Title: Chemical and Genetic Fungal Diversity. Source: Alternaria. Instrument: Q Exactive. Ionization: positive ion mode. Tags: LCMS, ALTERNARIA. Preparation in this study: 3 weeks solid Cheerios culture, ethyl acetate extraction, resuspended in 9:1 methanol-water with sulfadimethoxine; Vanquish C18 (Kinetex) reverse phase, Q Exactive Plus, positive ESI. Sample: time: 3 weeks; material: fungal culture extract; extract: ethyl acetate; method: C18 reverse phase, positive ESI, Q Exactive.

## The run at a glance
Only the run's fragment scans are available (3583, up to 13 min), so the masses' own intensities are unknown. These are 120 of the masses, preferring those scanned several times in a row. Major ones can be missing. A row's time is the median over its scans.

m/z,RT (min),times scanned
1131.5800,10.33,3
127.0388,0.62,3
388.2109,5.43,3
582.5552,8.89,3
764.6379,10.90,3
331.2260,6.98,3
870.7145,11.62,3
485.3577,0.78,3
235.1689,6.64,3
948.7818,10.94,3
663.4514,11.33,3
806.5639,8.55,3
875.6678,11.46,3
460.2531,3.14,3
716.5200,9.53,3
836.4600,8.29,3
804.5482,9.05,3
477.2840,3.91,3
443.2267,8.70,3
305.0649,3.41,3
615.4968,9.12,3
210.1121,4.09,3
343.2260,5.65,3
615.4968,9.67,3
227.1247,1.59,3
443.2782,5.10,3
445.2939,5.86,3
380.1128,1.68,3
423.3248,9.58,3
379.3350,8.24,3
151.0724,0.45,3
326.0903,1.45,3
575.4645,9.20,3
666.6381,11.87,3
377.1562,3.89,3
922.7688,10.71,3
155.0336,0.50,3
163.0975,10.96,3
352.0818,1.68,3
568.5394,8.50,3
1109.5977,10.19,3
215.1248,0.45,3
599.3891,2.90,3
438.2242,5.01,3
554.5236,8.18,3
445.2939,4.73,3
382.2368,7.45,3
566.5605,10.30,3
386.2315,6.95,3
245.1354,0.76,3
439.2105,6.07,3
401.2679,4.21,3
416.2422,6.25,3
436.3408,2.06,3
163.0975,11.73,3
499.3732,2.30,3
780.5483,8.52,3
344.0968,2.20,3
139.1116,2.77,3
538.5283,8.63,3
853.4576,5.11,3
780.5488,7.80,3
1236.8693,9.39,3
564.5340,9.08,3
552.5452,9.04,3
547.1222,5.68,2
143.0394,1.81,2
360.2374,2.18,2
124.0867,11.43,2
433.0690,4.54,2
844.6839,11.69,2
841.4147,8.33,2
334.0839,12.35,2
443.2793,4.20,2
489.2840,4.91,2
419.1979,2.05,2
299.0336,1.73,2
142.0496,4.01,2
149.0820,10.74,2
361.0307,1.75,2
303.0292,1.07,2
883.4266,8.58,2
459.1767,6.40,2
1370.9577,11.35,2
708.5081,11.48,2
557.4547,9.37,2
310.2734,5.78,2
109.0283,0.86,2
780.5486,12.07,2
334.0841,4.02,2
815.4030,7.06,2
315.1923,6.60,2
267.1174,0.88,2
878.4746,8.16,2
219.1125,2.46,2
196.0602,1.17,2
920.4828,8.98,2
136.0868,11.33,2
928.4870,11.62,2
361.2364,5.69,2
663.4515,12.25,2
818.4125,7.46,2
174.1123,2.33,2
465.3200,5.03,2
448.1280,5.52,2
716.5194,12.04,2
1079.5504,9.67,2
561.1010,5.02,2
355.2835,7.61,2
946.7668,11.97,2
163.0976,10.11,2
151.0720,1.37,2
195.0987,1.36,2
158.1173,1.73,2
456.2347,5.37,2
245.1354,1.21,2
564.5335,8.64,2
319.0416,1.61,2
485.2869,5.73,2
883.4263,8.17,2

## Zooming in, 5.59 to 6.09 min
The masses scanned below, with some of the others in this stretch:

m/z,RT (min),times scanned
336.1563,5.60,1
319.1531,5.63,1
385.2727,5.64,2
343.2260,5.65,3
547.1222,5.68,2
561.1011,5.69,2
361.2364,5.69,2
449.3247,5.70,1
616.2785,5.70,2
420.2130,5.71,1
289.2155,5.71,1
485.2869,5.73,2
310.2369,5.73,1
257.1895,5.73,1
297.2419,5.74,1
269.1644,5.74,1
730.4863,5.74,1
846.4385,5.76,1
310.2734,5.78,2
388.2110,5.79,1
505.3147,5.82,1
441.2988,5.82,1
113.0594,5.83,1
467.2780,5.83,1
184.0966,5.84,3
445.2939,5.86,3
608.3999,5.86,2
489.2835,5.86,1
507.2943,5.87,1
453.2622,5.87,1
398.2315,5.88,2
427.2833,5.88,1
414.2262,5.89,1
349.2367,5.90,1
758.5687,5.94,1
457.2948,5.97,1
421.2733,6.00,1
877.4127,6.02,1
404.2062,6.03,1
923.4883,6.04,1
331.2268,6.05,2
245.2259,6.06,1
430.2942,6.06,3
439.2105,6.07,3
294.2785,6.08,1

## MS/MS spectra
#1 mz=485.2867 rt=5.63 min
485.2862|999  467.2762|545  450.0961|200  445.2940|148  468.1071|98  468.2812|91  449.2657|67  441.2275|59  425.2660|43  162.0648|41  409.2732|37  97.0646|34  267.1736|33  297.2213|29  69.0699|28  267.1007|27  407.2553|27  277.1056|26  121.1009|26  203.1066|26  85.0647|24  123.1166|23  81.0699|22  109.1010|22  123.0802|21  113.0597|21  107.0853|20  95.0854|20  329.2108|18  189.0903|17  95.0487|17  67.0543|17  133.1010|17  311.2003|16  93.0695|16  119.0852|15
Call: Assigned ions: 467.2762 C27H40NaO5+, 445.2940 C27H41O5+, 425.2660 C25H38NaO4+, 409.2732 C27H37O3+, 267.1736 C19H23O+, 97.0646 C6H9O+. Ion C27H42NaO6+, likely [M+Na]+ of C27H42O6; structure open. Estimated probability 0.97.
Possible structures for C27H42O6 [M+Na]+ (probability):
3-dehydroecdysone, CC(C(O)CCC(C)(C)O)C1CCC2(O)C3=CC(=O)C4CC(=O)C(O)CC4(C)C3CCC12C: 7%
shidasterone, CC1(C)CCC(C(C)(O)C2CCC3(O)C4=CC(=O)C5CC(O)C(O)CC5(C)C4CCC23C)O1: 7%
CC(C(O)CCC(C)(O)C=O)C1CCC2(O)C3=CC(=O)C4CC(O)CCC4(C)C3CCC12C: 4%
something else: 82%

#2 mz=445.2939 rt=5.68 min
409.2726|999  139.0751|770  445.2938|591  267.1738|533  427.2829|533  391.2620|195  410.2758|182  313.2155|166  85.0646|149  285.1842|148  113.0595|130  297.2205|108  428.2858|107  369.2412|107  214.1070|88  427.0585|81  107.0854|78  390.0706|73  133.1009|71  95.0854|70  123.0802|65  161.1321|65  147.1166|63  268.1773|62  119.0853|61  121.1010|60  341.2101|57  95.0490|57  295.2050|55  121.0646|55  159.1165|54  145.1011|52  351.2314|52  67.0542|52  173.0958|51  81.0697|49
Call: Assigned product ions: 409.2726 C27H37O3+, 139.0751 C8H11O2+. Composition C27H41O5+; not identified further. Estimated probability 1.00.

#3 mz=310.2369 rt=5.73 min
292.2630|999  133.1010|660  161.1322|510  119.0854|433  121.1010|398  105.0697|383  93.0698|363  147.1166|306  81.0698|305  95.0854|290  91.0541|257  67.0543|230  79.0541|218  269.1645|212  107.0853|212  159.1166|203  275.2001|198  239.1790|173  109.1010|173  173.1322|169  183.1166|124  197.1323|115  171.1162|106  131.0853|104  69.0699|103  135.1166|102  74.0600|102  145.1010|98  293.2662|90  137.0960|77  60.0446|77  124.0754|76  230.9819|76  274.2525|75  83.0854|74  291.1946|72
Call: Mass differences fit H2O + NH3 to 275.2001. Assigned ions: 161.1322 C12H17+, 133.1010 C10H13+, 119.0854 C9H11+. Composition C18H32NO3+; not identified further. Estimated probability 1.00.

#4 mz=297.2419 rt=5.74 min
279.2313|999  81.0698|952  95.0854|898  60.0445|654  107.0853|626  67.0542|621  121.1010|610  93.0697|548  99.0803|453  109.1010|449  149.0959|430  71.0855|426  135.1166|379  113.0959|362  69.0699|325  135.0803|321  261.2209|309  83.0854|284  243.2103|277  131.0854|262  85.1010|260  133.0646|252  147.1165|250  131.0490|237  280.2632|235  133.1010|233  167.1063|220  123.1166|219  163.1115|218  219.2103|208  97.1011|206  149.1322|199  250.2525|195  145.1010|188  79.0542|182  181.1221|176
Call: Fragment formulas: 279.2313 C18H31O2+, 95.0854 C7H11+, 81.0698 C6H9+. Composition C18H33O3+; not identified further. Estimated probability 1.00.

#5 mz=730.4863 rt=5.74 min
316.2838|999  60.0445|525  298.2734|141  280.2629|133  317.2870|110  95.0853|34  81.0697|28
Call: Ranked ion formulas (unconfirmed): C42H68NO9+ 0.55. If right, neutral C42H67NO9, [M+H]+. Assuming C42H68NO9+: fragments: 316.2838 C18H38NO3+, 298.2734 C18H36NO2+, 60.0445 C2H6NO+. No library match.

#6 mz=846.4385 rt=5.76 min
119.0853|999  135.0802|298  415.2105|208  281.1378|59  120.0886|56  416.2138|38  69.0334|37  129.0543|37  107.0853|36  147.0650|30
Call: Ion formula probably C48H64NO12+. This ion alone may not settle the call. Estimated probability 0.59.

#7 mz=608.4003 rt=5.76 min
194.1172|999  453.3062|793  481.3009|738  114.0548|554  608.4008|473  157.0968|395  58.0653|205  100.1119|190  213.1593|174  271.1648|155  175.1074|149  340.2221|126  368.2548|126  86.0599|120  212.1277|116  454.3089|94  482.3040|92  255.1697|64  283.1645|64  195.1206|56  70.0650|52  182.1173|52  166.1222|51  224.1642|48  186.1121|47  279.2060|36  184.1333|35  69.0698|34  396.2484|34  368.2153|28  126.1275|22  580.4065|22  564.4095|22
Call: Assigned product ions: 481.3009 C24H41N4O6+, 453.3062 C23H41N4O5+, 194.1172 C11H16NO2+, 114.0548 C5H8NO2+. Ion C31H54N5O7+, likely [M+H]+ of C31H53N5O7; structure open. Estimated probability 1.00. Likely class: Peptidomimetics.
Possible structures for C31H53N5O7 [M+H]+ (probability):
CCC(C)C1NC(=O)C2CCCN2C(=O)C(C(C)CC)OC(=O)CCNC(=O)C(C)N(C)C(=O)C(C(C)CC)N(C)C1=O: 7%
CCC(C)C1N=C(O)C2CCCN2C(=O)C(CC(C)C)OC(=O)CCN=C(O)C(C)N(C)C(=O)C(C(C)CC)N(C)C1=O: 6%
something else: 87%

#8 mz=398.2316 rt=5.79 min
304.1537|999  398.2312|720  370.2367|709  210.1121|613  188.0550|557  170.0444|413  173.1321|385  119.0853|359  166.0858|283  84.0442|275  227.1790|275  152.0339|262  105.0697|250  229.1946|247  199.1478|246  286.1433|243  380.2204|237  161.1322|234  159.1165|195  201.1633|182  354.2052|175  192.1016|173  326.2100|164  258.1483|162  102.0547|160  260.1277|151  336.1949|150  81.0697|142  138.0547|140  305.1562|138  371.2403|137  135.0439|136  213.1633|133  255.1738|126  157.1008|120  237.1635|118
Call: Assigned product ions: 370.2367 C23H32NO3+, 304.1537 C17H22NO4+, 210.1121 C11H16NO3+. Ion C24H32NO4+, likely [M+H]+ of C24H31NO4; structure open. Estimated probability 0.96.
Possible structures for C24H31NO4 [M+H]+ (probability):
Altercrasin E, CC=CC1C=C2C=CC3CC(C)CCC3C2(C)C(=O)C12C(=O)NC(C(C)O)C2=O: 10%
CC=CC=CC1C=CC2CC(C)C=CC2C1(C)C(O)=C1C(=O)NC(C(C)O)C1=O (in silico): 10%
something else: 80%

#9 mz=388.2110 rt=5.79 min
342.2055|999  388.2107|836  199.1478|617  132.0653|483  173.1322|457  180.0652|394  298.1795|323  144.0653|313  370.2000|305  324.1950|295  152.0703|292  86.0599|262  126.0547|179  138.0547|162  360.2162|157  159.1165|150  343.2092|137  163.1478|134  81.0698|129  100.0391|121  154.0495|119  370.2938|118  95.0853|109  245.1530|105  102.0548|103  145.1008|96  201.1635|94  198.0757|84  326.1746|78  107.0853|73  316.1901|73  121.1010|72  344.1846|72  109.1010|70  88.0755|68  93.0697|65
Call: Fragments: 342.2055 C21H28NO3+, 199.1478 C15H19+, 173.1322 C13H17+, 132.0653 C5H10NO3+. Composition C22H30NO5+; not identified further. Estimated probability 1.00.

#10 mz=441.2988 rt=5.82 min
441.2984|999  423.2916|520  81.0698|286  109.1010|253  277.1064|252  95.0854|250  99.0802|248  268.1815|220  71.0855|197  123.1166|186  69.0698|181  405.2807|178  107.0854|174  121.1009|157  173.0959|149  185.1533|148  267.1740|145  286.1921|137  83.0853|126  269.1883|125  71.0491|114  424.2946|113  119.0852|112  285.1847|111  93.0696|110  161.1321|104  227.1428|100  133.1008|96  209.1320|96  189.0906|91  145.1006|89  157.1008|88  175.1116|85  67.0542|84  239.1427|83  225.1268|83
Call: Fragments: 109.1010 C8H13+, 81.0698 C6H9+. Composition C28H41O4+; not identified further. Estimated probability 0.94.

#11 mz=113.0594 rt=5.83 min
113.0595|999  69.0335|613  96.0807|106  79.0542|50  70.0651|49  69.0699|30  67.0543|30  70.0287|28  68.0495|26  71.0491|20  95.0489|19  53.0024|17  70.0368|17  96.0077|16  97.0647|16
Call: Assigned product ions: 69.0699 C5H9+, 69.0335 C4H5O+, 67.0543 C5H7+. Composition C6H9O2+; not identified further. May be an in-source fragment. Estimated probability 1.00.

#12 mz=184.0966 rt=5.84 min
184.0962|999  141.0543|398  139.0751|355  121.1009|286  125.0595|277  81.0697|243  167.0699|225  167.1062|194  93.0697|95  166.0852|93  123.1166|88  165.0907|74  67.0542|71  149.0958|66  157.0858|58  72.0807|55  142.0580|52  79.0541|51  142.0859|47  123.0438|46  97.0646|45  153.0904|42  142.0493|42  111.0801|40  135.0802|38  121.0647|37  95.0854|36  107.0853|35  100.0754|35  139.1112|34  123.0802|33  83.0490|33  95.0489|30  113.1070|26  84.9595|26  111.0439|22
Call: Fragment formulas: 141.0543 C7H9O3+, 139.0751 C8H11O2+, 125.0595 C7H9O2+, 81.0697 C6H9+. Ion C9H14NO3+, likely [M+H]+ of C9H13NO3; structure open. Estimated probability 0.91.
Possible structures for C9H13NO3 [M+H]+ (probability):
3-Aipta, CC(=O)C1=C(O)C(C(C)C)NC1=O: 19%
something else: 81%

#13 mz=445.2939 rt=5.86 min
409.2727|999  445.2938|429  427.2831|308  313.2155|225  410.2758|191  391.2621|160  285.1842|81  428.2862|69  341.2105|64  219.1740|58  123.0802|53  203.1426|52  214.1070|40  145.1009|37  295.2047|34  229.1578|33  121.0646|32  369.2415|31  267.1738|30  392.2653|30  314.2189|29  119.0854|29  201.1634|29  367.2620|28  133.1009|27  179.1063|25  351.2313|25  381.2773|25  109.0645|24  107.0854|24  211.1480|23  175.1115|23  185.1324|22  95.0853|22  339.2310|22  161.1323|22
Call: Assigned product ions: 427.2831 C27H39O4+, 409.2727 C27H37O3+. Composition C27H41O5+; not identified further. Estimated probability 1.00.

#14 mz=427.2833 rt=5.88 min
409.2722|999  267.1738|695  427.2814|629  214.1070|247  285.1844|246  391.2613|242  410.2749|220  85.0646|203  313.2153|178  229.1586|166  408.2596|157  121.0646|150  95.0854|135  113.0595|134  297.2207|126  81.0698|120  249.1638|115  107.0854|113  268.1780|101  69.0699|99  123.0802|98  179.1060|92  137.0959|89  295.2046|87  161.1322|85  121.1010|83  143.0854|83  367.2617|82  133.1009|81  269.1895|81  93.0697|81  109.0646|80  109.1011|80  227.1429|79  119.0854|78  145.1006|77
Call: Peaks explained: 409.2722 C27H37O3+, 391.2613 C27H35O2+, 313.2153 C21H29O2+, 285.1844 C19H25O2+, 267.1738 C19H23O+, 85.0646 C5H9O+. Composition C27H39O4+; not identified further. Estimated probability 1.00.

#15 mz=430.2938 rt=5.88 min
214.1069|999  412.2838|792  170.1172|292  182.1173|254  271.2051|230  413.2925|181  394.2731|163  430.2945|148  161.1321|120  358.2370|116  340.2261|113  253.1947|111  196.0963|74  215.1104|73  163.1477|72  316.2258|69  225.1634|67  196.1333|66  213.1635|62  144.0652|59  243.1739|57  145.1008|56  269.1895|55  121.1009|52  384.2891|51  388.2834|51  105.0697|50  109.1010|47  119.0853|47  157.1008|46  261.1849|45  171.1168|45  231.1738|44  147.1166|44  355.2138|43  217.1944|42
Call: Fragments: 412.2838 C26H38NO3+, 214.1069 C10H16NO4+, 170.1172 C9H16NO2+. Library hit: CCC(C)c1c(O)c(C(=O)C2C3C(C)CC(C)CC3C=CC2C2(C)OC2C)c(O)n1C; C26H39NO4; [M+H]+.

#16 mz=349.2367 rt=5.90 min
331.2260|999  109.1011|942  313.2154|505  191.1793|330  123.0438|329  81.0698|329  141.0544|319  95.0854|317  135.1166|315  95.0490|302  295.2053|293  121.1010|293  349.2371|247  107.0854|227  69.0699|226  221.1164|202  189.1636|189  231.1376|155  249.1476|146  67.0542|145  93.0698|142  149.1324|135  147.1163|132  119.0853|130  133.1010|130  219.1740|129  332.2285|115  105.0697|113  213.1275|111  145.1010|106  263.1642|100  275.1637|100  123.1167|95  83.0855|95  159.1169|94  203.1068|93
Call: Fragments: 331.2260 C21H31O3+, 313.2154 C21H29O2+, 191.1793 C14H23+, 109.1011 C8H13+. Ion C21H33O4+, likely [M+H]+ of C21H32O4; structure open. Estimated probability 0.95. Likely class: Prenol lipids.

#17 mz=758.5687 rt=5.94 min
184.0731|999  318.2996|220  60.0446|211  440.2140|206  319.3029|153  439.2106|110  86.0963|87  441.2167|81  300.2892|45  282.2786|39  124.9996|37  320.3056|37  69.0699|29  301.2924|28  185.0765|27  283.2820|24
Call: Assigned product ions: 318.2996 C18H40NO3+, 184.0731 C5H15NO4P+. Fragments are those of a phosphatidylcholine. Mass fits PC 34:2, C42H80NO8P, as [M+H]+.

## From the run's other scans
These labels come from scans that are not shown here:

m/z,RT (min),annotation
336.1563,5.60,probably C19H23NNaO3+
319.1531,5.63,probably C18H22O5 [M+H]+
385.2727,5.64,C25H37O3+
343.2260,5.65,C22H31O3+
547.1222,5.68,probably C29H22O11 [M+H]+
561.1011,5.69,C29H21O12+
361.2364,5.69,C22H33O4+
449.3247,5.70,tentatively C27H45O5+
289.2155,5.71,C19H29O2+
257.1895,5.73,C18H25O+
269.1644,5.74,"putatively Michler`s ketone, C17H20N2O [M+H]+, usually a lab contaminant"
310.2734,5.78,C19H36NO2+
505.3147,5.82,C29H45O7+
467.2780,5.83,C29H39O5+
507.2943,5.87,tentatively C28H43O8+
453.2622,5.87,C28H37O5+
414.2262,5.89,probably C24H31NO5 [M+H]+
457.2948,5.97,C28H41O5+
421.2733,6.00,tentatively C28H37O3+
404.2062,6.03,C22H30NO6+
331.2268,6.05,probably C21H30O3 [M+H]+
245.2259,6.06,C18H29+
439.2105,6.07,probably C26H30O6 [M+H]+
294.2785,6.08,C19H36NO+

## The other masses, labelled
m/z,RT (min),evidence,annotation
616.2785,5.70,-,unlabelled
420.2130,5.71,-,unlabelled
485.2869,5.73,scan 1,probably C27H42O6 [M+Na]+
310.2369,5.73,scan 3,C18H32NO3+
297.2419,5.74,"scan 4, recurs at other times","C18H33O3+ (perhaps background, or a peak's tail)"
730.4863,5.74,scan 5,unlabelled
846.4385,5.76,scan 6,tentatively C48H64NO12+
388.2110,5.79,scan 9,C22H30NO5+
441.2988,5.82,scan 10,C28H41O4+
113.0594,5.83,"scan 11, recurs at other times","C6H9O2+ (perhaps background, or a peak's tail)"
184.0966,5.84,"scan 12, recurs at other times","probably C9H13NO3 [M+H]+ (perhaps background, or a peak's tail)"
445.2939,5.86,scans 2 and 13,C27H41O5+
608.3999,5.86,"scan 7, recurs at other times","probably C31H53N5O7 [M+H]+ (perhaps background, or a peak's tail)"
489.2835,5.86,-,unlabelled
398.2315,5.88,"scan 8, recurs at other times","probably C24H31NO4 [M+H]+ (perhaps background, or a peak's tail)"
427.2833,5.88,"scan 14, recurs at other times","C27H39O4+ (perhaps background, or a peak's tail)"
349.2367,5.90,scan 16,probably C21H32O4 [M+H]+
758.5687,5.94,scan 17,"PC 34:2, C42H80NO8P [M+H]+"
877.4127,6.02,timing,probably [2M+H]+ of the molecule that gives 439.2105 (C26H30O6)
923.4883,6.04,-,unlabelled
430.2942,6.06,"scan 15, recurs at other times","putatively CCC(C)c1c(O)c(C(=O)C2C3C(C)CC(C)CC3C=CC2C2(C)OC2C)c(O)n1C, C26H39NO4 [M+H]+ (perhaps background, or a peak's tail)"

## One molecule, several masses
- At 6.07 min, 2 masses probably come from one molecule, C26H30O6: 439.2105 [M+H]+ and 877.4127 [2M+H]+.